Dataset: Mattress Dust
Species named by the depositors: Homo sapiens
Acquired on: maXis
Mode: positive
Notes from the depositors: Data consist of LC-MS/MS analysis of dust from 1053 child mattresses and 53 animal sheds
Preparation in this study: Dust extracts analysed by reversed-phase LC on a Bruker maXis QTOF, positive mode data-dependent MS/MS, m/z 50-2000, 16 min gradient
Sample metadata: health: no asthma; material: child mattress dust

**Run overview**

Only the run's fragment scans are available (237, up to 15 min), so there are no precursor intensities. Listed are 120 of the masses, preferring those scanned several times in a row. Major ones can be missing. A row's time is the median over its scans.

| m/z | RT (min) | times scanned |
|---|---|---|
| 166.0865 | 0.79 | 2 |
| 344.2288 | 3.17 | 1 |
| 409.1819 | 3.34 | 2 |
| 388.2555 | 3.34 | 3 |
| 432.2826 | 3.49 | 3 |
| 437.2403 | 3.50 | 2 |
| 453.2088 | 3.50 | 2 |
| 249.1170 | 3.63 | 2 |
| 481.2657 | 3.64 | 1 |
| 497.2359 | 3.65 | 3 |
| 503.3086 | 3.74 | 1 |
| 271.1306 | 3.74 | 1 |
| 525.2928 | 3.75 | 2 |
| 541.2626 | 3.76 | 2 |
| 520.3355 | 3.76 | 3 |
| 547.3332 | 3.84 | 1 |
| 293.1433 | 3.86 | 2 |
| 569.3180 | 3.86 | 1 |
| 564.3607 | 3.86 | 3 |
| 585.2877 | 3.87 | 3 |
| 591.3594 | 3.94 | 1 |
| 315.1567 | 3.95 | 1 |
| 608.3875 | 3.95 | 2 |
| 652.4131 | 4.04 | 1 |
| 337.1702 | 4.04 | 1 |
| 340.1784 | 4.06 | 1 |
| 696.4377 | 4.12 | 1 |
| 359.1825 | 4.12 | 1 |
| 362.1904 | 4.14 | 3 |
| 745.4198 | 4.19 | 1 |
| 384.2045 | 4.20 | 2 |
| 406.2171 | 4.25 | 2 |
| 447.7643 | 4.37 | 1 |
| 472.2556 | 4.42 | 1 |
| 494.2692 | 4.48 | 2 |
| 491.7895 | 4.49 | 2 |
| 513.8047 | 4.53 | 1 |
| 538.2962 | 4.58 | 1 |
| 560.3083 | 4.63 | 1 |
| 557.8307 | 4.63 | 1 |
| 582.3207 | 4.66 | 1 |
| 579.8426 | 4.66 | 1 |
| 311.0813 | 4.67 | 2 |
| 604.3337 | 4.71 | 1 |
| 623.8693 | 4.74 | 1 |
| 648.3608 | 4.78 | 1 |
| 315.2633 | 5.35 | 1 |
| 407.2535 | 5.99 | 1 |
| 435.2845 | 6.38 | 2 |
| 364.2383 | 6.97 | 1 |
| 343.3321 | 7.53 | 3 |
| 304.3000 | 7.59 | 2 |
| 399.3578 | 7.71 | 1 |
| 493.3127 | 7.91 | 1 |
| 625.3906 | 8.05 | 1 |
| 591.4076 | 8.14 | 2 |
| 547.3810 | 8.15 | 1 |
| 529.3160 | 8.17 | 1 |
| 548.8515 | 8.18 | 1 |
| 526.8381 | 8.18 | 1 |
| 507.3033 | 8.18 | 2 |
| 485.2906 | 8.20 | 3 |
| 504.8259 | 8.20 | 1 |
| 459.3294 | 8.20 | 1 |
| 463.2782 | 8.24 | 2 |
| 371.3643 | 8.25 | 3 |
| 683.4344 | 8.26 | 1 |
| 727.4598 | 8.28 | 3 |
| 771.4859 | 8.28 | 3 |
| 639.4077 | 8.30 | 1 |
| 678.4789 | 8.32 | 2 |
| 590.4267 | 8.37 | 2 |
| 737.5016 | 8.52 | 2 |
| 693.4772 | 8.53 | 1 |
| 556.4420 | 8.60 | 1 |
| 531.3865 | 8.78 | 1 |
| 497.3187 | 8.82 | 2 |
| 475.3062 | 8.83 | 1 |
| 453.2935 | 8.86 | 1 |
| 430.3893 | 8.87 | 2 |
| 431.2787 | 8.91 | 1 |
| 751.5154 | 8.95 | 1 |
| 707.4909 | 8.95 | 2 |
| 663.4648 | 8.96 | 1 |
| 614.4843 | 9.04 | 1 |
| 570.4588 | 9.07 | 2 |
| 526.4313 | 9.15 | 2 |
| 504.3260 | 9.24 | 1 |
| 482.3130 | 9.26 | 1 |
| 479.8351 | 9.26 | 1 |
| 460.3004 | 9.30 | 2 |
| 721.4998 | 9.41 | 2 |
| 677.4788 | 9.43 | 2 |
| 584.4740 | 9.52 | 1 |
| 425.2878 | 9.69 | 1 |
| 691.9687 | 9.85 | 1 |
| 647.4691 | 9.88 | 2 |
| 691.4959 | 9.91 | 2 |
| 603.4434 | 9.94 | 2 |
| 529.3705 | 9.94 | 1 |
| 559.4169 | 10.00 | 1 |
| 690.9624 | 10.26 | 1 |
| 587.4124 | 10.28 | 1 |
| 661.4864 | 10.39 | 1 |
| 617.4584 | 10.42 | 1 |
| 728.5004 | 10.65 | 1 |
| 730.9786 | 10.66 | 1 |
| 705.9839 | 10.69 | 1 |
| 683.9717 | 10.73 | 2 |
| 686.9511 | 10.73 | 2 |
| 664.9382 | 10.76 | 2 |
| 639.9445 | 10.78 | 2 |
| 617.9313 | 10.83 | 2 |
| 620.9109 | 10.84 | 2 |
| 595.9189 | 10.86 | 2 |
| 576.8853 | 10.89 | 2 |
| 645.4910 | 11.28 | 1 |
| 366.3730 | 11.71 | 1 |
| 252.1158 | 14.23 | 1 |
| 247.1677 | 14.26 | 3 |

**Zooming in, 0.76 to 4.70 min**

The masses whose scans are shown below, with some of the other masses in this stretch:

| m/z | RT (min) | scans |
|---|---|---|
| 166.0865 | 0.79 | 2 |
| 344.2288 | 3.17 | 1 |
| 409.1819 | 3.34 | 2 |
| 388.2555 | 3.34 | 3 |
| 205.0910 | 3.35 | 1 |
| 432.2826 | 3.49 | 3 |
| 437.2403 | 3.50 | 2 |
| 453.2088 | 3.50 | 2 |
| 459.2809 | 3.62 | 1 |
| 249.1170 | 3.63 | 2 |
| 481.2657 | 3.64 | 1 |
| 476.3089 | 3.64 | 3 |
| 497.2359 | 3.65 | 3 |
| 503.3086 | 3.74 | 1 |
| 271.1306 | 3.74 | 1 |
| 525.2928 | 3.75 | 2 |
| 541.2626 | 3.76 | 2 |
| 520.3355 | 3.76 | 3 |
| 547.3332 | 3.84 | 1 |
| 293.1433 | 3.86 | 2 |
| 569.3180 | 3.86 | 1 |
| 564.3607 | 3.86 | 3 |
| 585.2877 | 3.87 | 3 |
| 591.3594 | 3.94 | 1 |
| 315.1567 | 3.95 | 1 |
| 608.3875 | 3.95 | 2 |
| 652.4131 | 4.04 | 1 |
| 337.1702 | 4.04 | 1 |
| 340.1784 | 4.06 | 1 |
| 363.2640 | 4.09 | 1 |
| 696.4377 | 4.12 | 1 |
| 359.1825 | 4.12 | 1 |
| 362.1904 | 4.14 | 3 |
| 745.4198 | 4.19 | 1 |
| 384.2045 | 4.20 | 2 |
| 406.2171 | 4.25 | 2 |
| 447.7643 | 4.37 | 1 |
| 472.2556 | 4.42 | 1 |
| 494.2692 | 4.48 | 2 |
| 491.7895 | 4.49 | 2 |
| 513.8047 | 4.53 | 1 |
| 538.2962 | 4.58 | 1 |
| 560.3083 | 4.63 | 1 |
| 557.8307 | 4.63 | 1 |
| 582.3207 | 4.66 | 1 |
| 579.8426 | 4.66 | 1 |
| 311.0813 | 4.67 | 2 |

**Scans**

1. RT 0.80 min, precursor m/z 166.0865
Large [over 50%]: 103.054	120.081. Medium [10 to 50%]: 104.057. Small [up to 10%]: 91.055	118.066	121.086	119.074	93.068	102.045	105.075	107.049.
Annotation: [M+H]+ of C9H11NO2; best candidate, uncertain: Phenylalanine, NC(Cc1ccccc1)C(=O)O. (p = 0.67).
Annotated peaks:
  m/z 91.055 C7H7+ (C2H5NO2 lost)
  m/z 103.054 C8H7+ (CH5NO2 lost)
  m/z 118.066 C8H8N+ (CH4O2 lost)
  m/z 120.081 C8H10N+ (CH2O2 lost)
Structure candidates for C9H11NO2 [M+H]+, most likely first:
  Phenylalanine, NC(Cc1ccccc1)C(=O)O (0.67)
  other (0.33)

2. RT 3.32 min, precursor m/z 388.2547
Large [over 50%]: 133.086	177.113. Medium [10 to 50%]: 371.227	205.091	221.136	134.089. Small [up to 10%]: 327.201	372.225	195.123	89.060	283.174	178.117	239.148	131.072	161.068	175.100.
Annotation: Likely Octaethylene glycol, OCCOCCOCCOCCOCCOCCOCCOCCO (C16H34O9, [M+NH4]+). (p = 0.90).
Annotated peaks:
  m/z 89.060 C4H9O2+ (piece *CCOCCO)
  m/z 131.072 C6H11O3+
  m/z 195.123 C8H19O5+ (piece *OCCOCCOCCOCCO)
  m/z 239.148 C10H23O6+ (piece *OCCOCCOCCOCCOCCO)
  m/z 283.174 C12H27O7+ (piece *OCCOCCOCCOCCOCCOCCO)
  m/z 327.201 C14H31O8+ (piece *OCCOCCOCCOCCOCCOCCOCCO)
  m/z 371.227 C16H35O9+ (NH3 lost)
  m/z 372.225 C15H34NO9+ (CH4 lost)
Structure candidates for C16H34O9 [M+NH4]+, most likely first:
  Octaethylene glycol, OCCOCCOCCOCCOCCOCCOCCOCCO (0.90)
  other (0.10)

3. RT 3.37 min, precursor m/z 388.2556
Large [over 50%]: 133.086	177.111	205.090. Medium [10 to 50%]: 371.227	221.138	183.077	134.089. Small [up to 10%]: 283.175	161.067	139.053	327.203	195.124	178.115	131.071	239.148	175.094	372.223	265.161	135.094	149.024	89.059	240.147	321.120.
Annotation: C16H38NO9+; most likely C16H34O9 as [M+NH4]+. No structure assigned. (p = 0.71).
Annotated peaks:
  m/z 131.071 C6H11O3+
  m/z 139.053 C11H7+
  m/z 195.124 C8H19O5+ (C8H19NO4 lost)
  m/z 239.148 C10H23O6+ (C6H15NO3 lost)
  m/z 283.175 C12H27O7+ (C4H11NO2 lost)
  m/z 327.203 C14H31O8+ (C2H7NO lost)
  m/z 371.227 C16H35O9+ (NH3 lost)
  m/z 372.223 C15H34NO9+ (CH4 lost)

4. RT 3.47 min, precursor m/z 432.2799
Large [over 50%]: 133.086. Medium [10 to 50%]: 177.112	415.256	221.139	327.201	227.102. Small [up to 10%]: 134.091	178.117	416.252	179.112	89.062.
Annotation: Likely Nonaethylene glycol, OCCOCCOCCOCCOCCOCCOCCOCCOCCO (C18H38O10, [M+NH4]+). (p = 0.89). Class: Organooxygen compounds.
Annotated peaks:
  m/z 89.062 C4H9O2+ (piece *CCOCCO)
  m/z 221.139 C10H21O5+ (piece *CCOCCOCCOCCOCCO)
  m/z 327.201 C14H31O8+ (piece *OCCOCCOCCOCCOCCOCCOCCO)
  m/z 415.256 C18H39O10+ (NH3 lost)
  m/z 416.252 C17H38NO10+ (CH4 lost)
Structure candidates for C18H38O10 [M+NH4]+, most likely first:
  Nonaethylene glycol, OCCOCCOCCOCCOCCOCCOCCOCCOCCO (0.89)
  other (0.11)

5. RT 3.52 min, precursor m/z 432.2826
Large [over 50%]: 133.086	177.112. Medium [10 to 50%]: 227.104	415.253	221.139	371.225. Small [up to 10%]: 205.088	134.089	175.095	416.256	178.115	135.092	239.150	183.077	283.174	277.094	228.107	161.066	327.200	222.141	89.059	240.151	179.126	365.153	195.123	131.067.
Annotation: [M+NH4]+ of C18H38O10; best candidate, uncertain: Nonaethylene glycol, OCCOCCOCCOCCOCCOCCOCCOCCOCCO. (p = 0.68).
Annotated peaks:
  m/z 175.095 C8H15O4+
  m/z 221.139 C10H21O5+
  m/z 227.104 C15H15O2+
  m/z 371.225 C16H35O9+ (C2H7NO lost)
  m/z 415.253 C18H39O10+ (NH3 lost)
Structure candidates for C18H38O10 [M+NH4]+, most likely first:
  Nonaethylene glycol, OCCOCCOCCOCCOCCOCCOCCOCCOCCO (0.68)
  other (0.32)

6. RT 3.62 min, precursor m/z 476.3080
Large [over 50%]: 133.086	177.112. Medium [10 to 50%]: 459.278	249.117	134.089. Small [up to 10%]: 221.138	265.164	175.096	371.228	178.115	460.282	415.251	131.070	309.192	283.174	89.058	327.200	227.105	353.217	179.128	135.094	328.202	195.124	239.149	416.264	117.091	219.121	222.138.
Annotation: Likely decaethylene glycol, OCCOCCOCCOCCOCCOCCOCCOCCOCCOCCO (C20H42O11, [M+NH4]+). (p = 0.86). Class: Organooxygen compounds.
Annotated peaks:
  m/z 89.058 C4H9O2+ (piece *CCOCCO)
  m/z 131.070 C6H11O3+
  m/z 175.096 C8H15O4+
  m/z 221.138 C10H21O5+ (piece *CCOCCOCCOCCOCCO)
  m/z 283.174 C12H27O7+ (piece *OCCOCCOCCOCCOCCOCCO)
  m/z 327.200 C14H31O8+ (piece *OCCOCCOCCOCCOCCOCCOCCO)
  m/z 371.228 C16H35O9+ (piece *OCCOCCOCCOCCOCCOCCOCCOCCO)
  m/z 415.251 C18H39O10+ (piece *OCCOCCOCCOCCOCCOCCOCCOCCOCCO)
  m/z 459.278 C20H43O11+ (NH3 lost)
Structure candidates for C20H42O11 [M+NH4]+, most likely first:
  decaethylene glycol, OCCOCCOCCOCCOCCOCCOCCOCCOCCOCCO (0.86)
  other (0.14)

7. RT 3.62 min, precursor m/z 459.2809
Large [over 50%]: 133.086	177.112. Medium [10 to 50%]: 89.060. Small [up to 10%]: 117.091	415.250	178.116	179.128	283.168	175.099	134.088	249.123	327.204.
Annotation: Comes out with scan 6, and the two masses fit one molecule, C20H42O11, as [M+NH4]+ there and [M+H]+ here. Level 3: C20H42O11 | [M+H]+ | decaethylene glycol or isomer | OCCOCCOCCOCCOCCOCCOCCOCCOCCOCCO.
Annotated peaks:
  m/z 89.060 C4H9O2+
  m/z 117.091 C6H13O2+
  m/z 327.204 C14H31O8+ (C6H12O3 lost)
  m/z 415.250 C18H39O10+ (C2H4O lost)

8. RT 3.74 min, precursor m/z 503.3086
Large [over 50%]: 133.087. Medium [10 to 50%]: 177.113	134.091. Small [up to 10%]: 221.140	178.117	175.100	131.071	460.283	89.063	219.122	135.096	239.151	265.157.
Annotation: Level 3: C22H46O12 | [M+H]+ | undecaethylene glycol or isomer | OCCOCCOCCOCCOCCOCCOCCOCCOCCOCCOCCO.
Annotated peaks:
  m/z 131.071 C6H11O3+
  m/z 221.140 C10H21O5+
  m/z 239.151 C10H23O6+

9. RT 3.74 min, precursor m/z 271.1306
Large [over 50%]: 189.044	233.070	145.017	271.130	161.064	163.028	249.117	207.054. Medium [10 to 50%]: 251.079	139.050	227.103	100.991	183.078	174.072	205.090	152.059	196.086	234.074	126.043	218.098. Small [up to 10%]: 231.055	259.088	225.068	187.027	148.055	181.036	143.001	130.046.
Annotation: Likely calcium adduct ion: CaC9H24N2O3Na+. (p = 0.55)

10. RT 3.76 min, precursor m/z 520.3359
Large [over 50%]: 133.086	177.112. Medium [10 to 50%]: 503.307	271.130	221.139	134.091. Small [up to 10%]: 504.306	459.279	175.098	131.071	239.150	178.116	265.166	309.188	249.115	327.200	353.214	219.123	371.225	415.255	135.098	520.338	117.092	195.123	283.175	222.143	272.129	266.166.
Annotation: Appears at about the same time as scan 8, and together they fit one molecule, C22H46O12, as [M+H]+ there and [M+NH4]+ here. Likely undecaethylene glycol, OCCOCCOCCOCCOCCOCCOCCOCCOCCOCCOCCO (C22H46O12, [M+NH4]+). This scan alone may not settle the call. (p = 0.73).
Annotated peaks:
  m/z 131.071 C6H11O3+
  m/z 175.098 C8H15O4+
  m/z 221.139 C10H21O5+ (piece *CCOCCOCCOCCOCCO)
  m/z 239.150 C10H23O6+ (piece *OCCOCCOCCOCCOCCO)
  m/z 265.166 C12H25O6+ (piece *CCOCCOCCOCCOCCOCCO)
  m/z 271.130 C17H19O3+
  m/z 459.279 C20H43O11+ (piece *OCCOCCOCCOCCOCCOCCOCCOCCOCCOCCO)
  m/z 503.307 C22H47O12+ (NH3 lost)
  m/z 504.306 C21H46NO12+ (CH4 lost)
  m/z 520.338 C22H50NO12+ precursor
Structure candidates for C22H46O12 [M+NH4]+, most likely first:
  undecaethylene glycol, OCCOCCOCCOCCOCCOCCOCCOCCOCCOCCOCCO (0.73)
  other (0.27)

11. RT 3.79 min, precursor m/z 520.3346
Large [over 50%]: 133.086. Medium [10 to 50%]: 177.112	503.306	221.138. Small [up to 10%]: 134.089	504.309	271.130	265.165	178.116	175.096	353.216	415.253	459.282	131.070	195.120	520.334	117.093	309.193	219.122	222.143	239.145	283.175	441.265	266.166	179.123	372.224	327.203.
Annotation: Appears at about the same time as scan 8, and the two masses fit one molecule, C22H46O12, as [M+H]+ there and [M+NH4]+ here. Likely undecaethylene glycol, OCCOCCOCCOCCOCCOCCOCCOCCOCCOCCOCCO (C22H46O12, [M+NH4]+). (p = 0.81). Class: Organooxygen compounds. This scan alone may not settle the call.
Annotated peaks:
  m/z 175.096 C8H15O4+
  m/z 221.138 C10H21O5+ (piece *CCOCCOCCOCCOCCO)
  m/z 265.165 C12H25O6+ (piece *CCOCCOCCOCCOCCOCCO)
  m/z 271.130 C17H19O3+
  m/z 503.306 C22H47O12+ (NH3 lost)
  m/z 520.334 C22H50NO12+ precursor
Structure candidates for C22H46O12 [M+NH4]+, most likely first:
  undecaethylene glycol, OCCOCCOCCOCCOCCOCCOCCOCCOCCOCCOCCO (0.81)
  other (0.19)

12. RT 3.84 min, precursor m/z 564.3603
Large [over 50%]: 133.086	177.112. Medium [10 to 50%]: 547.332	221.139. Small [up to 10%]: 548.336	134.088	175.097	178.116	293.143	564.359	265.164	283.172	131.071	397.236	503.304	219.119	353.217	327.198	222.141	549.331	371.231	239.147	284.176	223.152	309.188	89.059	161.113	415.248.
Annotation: Likely dodecaethylene glycol, OCCOCCOCCOCCOCCOCCOCCOCCOCCOCCOCCOCCO (C24H50O13, [M+NH4]+). (p = 0.82). Class: Organooxygen compounds.
Annotated peaks:
  m/z 175.097 C8H15O4+
  m/z 221.139 C10H21O5+ (piece *CCOCCOCCOCCOCCO)
  m/z 265.164 C12H25O6+ (piece *CCOCCOCCOCCOCCOCCO)
  m/z 547.332 C24H51O13+ (NH3 lost)
  m/z 564.359 C24H54NO13+ precursor
Structure candidates for C24H50O13 [M+NH4]+, most likely first:
  dodecaethylene glycol, OCCOCCOCCOCCOCCOCCOCCOCCOCCOCCOCCOCCO (0.82)
  other (0.18)

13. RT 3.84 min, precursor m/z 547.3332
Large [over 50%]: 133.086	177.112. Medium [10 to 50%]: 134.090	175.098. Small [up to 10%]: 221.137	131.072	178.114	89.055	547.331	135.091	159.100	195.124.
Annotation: Appears at about the same time as scan 12, and together they fit one molecule, C24H50O13, as [M+NH4]+ there and [M+H]+ here. The ion is then C24H51O13+.
Annotated peaks:
  m/z 131.072 C6H11O3+
  m/z 175.098 C8H15O4+
  m/z 221.137 C10H21O5+
  m/z 547.331 C24H51O13+ precursor

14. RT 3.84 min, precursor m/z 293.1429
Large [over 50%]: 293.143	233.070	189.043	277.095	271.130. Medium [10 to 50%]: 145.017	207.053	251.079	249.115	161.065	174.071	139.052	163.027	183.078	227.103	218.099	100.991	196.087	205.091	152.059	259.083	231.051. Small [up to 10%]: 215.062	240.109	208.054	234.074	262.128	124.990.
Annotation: Likely calcium adduct ion: CaC15H25O3+. (p = 0.55)

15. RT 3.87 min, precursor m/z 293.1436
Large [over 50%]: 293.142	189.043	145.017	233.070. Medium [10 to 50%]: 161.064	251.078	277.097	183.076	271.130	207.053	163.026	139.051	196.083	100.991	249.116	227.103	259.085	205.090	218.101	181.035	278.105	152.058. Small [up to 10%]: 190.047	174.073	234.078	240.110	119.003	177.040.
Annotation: Likely calcium adduct ion: CaC15H25O3+. (p = 0.55)

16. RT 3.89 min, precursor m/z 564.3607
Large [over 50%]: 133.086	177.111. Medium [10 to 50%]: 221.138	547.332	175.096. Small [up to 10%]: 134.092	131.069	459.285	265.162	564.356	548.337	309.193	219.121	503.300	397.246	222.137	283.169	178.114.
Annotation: Likely dodecaethylene glycol, OCCOCCOCCOCCOCCOCCOCCOCCOCCOCCOCCOCCO (C24H50O13, [M+NH4]+). (p = 0.89). Class: Organooxygen compounds.
Annotated peaks:
  m/z 131.069 C6H11O3+
  m/z 175.096 C8H15O4+
  m/z 219.121 C10H19O5+
  m/z 221.138 C10H21O5+ (piece *CCOCCOCCOCCOCCO)
  m/z 265.162 C12H25O6+ (piece *CCOCCOCCOCCOCCOCCO)
  m/z 547.332 C24H51O13+ (NH3 lost)
  m/z 564.356 C24H54NO13+ precursor
Structure candidates for C24H50O13 [M+NH4]+, most likely first:
  dodecaethylene glycol, OCCOCCOCCOCCOCCOCCOCCOCCOCCOCCOCCOCCO (0.89)
  other (0.11)

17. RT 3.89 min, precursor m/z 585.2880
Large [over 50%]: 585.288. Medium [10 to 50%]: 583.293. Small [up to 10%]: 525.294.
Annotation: Elutes with scan 12, and together they fit one molecule, C24H50O13, as [M+NH4]+ there and [M+K]+ here. The ion is then C24H50KO13+.

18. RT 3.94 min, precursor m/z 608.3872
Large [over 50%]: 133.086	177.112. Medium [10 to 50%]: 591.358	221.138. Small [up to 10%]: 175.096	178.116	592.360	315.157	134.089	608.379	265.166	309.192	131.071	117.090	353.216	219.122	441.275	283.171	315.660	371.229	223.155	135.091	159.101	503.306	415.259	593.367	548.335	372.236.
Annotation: Likely HO-PEG13-OH, OCCOCCOCCOCCOCCOCCOCCOCCOCCOCCOCCOCCOCCO (C26H54O14, [M+NH4]+). (p = 0.74). Class: Organooxygen compounds.
Annotated peaks:
  m/z 131.071 C6H11O3+
  m/z 175.096 C8H15O4+
  m/z 221.138 C10H21O5+ (piece *CCOCCOCCOCCOCCO)
  m/z 265.166 C12H25O6+ (piece *CCOCCOCCOCCOCCOCCO)
  m/z 309.192 C14H29O7+ (piece *CCOCCOCCOCCOCCOCCOCCO)
  m/z 315.157 C19H23O4+
  m/z 591.358 C26H55O14+ (NH3 lost)
  m/z 608.379 C26H58NO14+ precursor
Structure candidates for C26H54O14 [M+NH4]+, most likely first:
  HO-PEG13-OH, OCCOCCOCCOCCOCCOCCOCCOCCOCCOCCOCCOCCOCCO (0.74)
  other (0.26)

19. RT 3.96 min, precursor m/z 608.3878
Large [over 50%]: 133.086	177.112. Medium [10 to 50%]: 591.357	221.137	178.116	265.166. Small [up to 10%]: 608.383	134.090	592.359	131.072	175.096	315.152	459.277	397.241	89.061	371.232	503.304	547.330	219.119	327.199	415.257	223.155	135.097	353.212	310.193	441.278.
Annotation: Likely HO-PEG13-OH, OCCOCCOCCOCCOCCOCCOCCOCCOCCOCCOCCOCCOCCO (C26H54O14, [M+NH4]+). (p = 0.74).
Annotated peaks:
  m/z 89.061 C4H9O2+ (piece *CCOCCO)
  m/z 131.072 C6H11O3+
  m/z 175.096 C8H15O4+
  m/z 221.137 C10H21O5+ (piece *CCOCCOCCOCCOCCO)
  m/z 265.166 C12H25O6+ (piece *CCOCCOCCOCCOCCOCCO)
  m/z 459.277 C20H43O11+ (piece *OCCOCCOCCOCCOCCOCCOCCOCCOCCOCCO)
  m/z 591.357 C26H55O14+ (NH3 lost)
  m/z 608.383 C26H58NO14+ precursor
Structure candidates for C26H54O14 [M+NH4]+, most likely first:
  HO-PEG13-OH, OCCOCCOCCOCCOCCOCCOCCOCCOCCOCCOCCOCCOCCO (0.74)
  other (0.26)

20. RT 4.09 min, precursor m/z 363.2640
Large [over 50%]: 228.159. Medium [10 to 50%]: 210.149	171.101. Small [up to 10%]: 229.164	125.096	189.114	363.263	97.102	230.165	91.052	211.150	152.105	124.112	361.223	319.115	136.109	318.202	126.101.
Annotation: Tentative formulas, best first: C21H35N2O3+, score 0.64. If right, neutral C21H34N2O3, [M+H]+. Under C21H35N2O3+: fragments: 228.159 C12H22NO3+, 210.149 C12H20NO2+, 171.101 C9H15O3+, 125.096 C8H13O+, 97.102 C7H13+.

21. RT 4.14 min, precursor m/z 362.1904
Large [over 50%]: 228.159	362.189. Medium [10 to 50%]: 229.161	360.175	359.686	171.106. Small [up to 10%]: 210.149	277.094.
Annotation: Tentative formulas, best first: C19H28N3O2S+, score 0.08.

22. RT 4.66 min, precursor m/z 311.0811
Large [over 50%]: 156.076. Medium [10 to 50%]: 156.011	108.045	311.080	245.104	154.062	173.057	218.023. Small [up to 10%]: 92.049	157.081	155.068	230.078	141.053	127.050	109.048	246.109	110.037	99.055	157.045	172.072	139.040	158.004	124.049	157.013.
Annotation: Likely Sulfadimethoxine, COc1cc(NS(=O)(=O)c2ccc(N)cc2)nc(OC)n1 (C12H14N4O4S, [M+H]+). (p = 0.79). Class: Benzene and substituted derivatives.
Annotated peaks:
  m/z 92.049 C6H6N+ (piece *c1ccc(N)cc1)
  m/z 108.045 C6H6NO+
  m/z 127.050 C5H7N2O2+ (C7H8N2O2S lost)
  m/z 154.062 C6H8N3O2+ (piece *Nc1cc(OC)nc(OC)n1)
  m/z 156.011 C6H6NO2S+ (piece *S(=O)(=O)c1ccc(N)cc1)
  m/z 156.076 C6H10N3O2+ (piece *Nc1cc(OC)nc(OC)n1)
  m/z 218.023 C6H8N3O4S+ (piece *S(=O)(=O)Nc1cc(OC)nc(OC)n1)
  m/z 245.104 C12H13N4O2+ (H2O2S lost)
  m/z 311.080 C12H15N4O4S+ precursor
Structure candidates for C12H14N4O4S [M+H]+, most likely first:
  Sulfadimethoxine, COc1cc(NS(=O)(=O)c2ccc(N)cc2)nc(OC)n1 (0.79)
  sulphamoprine, COc1cc(OC)nc(NS(=O)(=O)c2ccc(N)cc2)n1 (0.09)
  Sulfadoxine, COc1ncnc(NS(=O)(=O)c2ccc(N)cc2)c1OC (0.05)
  other (0.07)

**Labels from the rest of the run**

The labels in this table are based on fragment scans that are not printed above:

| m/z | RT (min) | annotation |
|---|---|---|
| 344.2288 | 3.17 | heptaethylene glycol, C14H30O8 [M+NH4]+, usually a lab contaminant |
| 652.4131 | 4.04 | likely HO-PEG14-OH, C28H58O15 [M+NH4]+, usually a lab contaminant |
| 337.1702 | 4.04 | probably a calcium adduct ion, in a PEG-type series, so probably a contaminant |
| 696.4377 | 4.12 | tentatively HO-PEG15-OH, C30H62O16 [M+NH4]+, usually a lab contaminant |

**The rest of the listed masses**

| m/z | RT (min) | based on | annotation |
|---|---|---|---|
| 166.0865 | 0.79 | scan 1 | tentatively Phenylalanine, C9H11NO2 [M+H]+ |
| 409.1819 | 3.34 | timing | probably [M+K]+ of the molecule that gives 388.2555 (likely Octaethylene glycol), usually a lab contaminant |
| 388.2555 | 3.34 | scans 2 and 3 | likely Octaethylene glycol, C16H34O9 [M+NH4]+, usually a lab contaminant |
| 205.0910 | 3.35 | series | likely an ethoxylated polymer, one of a series with steps of C2H4O |
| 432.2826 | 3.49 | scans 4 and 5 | likely Nonaethylene glycol, C18H38O10 [M+NH4]+, usually a lab contaminant |
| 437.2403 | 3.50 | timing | probably [M+Na]+ of the molecule that gives 432.2826 (likely Nonaethylene glycol), usually a lab contaminant |
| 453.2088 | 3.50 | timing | probably [M+K]+ of the molecule that gives 432.2826 (likely Nonaethylene glycol), usually a lab contaminant |
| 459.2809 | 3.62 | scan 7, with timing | probably [M+H]+ of the molecule that gives 476.3089 (likely decaethylene glycol), usually a lab contaminant |
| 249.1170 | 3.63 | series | likely an ethoxylated polymer, one of a series with steps of C2H4O |
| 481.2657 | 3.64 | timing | probably [M+Na]+ of the molecule that gives 476.3089 (likely decaethylene glycol), usually a lab contaminant |
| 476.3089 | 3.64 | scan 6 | likely decaethylene glycol, C20H42O11 [M+NH4]+, usually a lab contaminant |
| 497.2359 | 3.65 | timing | probably [M+K]+ of the molecule that gives 476.3089 (likely decaethylene glycol), usually a lab contaminant |
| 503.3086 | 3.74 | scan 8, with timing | probably [M+H]+ of the molecule that gives 520.3355 (likely undecaethylene glycol), usually a lab contaminant |
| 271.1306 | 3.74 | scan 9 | probably a calcium adduct ion, in a PEG-type series, so probably a contaminant |
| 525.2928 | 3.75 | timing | probably [M+Na]+ of the molecule that gives 520.3355 (likely undecaethylene glycol), usually a lab contaminant |
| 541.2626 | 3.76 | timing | probably [M+K]+ of the molecule that gives 520.3355 (likely undecaethylene glycol), usually a lab contaminant |
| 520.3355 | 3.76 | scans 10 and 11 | likely undecaethylene glycol, C22H46O12 [M+NH4]+, usually a lab contaminant |
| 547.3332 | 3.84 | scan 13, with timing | probably [M+H]+ of the molecule that gives 564.3607 (likely dodecaethylene glycol), usually a lab contaminant |
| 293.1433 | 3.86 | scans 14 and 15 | probably a calcium adduct ion, in a PEG-type series, so probably a contaminant |
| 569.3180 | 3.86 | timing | probably [M+Na]+ of the molecule that gives 564.3607 (likely dodecaethylene glycol), usually a lab contaminant |
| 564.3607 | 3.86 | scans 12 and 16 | likely dodecaethylene glycol, C24H50O13 [M+NH4]+, usually a lab contaminant |
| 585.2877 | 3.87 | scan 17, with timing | probably [M+K]+ of the molecule that gives 564.3607 (likely dodecaethylene glycol), usually a lab contaminant |
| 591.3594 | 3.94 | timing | probably [M+H]+ of the molecule that gives 608.3875 (likely HO-PEG13-OH), usually a lab contaminant |
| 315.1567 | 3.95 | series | likely an ethoxylated polymer, one of a series with steps of C2H4O |
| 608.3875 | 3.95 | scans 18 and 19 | likely HO-PEG13-OH, C26H54O14 [M+NH4]+, usually a lab contaminant |
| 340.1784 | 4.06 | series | likely an ethoxylated polymer, one of a series with steps of C2H4O |
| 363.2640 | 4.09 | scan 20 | unlabelled |
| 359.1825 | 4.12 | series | likely an ethoxylated polymer, one of a series with steps of C2H4O |
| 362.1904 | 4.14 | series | likely an ethoxylated polymer, one of a series with steps of C2H4O |
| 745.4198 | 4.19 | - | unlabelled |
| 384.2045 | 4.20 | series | likely an ethoxylated polymer, one of a series with steps of C2H4O |
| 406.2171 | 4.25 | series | likely an ethoxylated polymer, one of a series with steps of C2H4O |
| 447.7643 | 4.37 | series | likely an ethoxylated polymer, one of a series with steps of C2H4O |
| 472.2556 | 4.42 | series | likely an ethoxylated polymer, one of a series with steps of C2H4O |
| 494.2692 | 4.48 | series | likely an ethoxylated polymer, one of a series with steps of C2H4O |
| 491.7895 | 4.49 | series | likely an ethoxylated polymer, one of a series with steps of C2H4O |
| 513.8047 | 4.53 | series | likely an ethoxylated polymer, one of a series with steps of C2H4O |
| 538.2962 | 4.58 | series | likely an ethoxylated polymer, one of a series with steps of C2H4O |
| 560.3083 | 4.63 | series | likely an ethoxylated polymer, one of a series with steps of C2H4O |
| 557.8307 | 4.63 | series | likely an ethoxylated polymer, one of a series with steps of C2H4O |
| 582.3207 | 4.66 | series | likely an ethoxylated polymer, one of a series with steps of C2H4O |
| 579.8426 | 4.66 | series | likely an ethoxylated polymer, one of a series with steps of C2H4O |
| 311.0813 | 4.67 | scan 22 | likely Sulfadimethoxine, C12H14N4O4S [M+H]+, often an added standard |

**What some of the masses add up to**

- At 3.34 min, 2 masses probably come from one molecule, likely Octaethylene glycol (C16H34O9), usually a lab contaminant: 388.2555 [M+NH4]+ and 409.1819 [M+K]+.
- At 3.49 min, 3 masses probably come from one molecule, likely Nonaethylene glycol (C18H38O10), usually a lab contaminant: 432.2826 [M+NH4]+, 437.2403 [M+Na]+ and 453.2088 [M+K]+.
- At 3.64 min, 4 masses probably come from one molecule, likely decaethylene glycol (C20H42O11), usually a lab contaminant: 476.3089 [M+NH4]+, 459.2809 [M+H]+, 481.2657 [M+Na]+ and 497.2359 [M+K]+.
- At 3.76 min, 4 masses probably come from one molecule, likely undecaethylene glycol (C22H46O12), usually a lab contaminant: 520.3355 [M+NH4]+, 503.3086 [M+H]+, 525.2928 [M+Na]+ and 541.2626 [M+K]+.
- At 3.86 min, 4 masses probably come from one molecule, likely dodecaethylene glycol (C24H50O13), usually a lab contaminant: 564.3607 [M+NH4]+, 547.3332 [M+H]+, 569.3180 [M+Na]+ and 585.2877 [M+K]+.
- At 3.95 min, 2 masses probably come from one molecule, likely HO-PEG13-OH (C26H54O14), usually a lab contaminant: 608.3875 [M+NH4]+ and 591.3594 [M+H]+.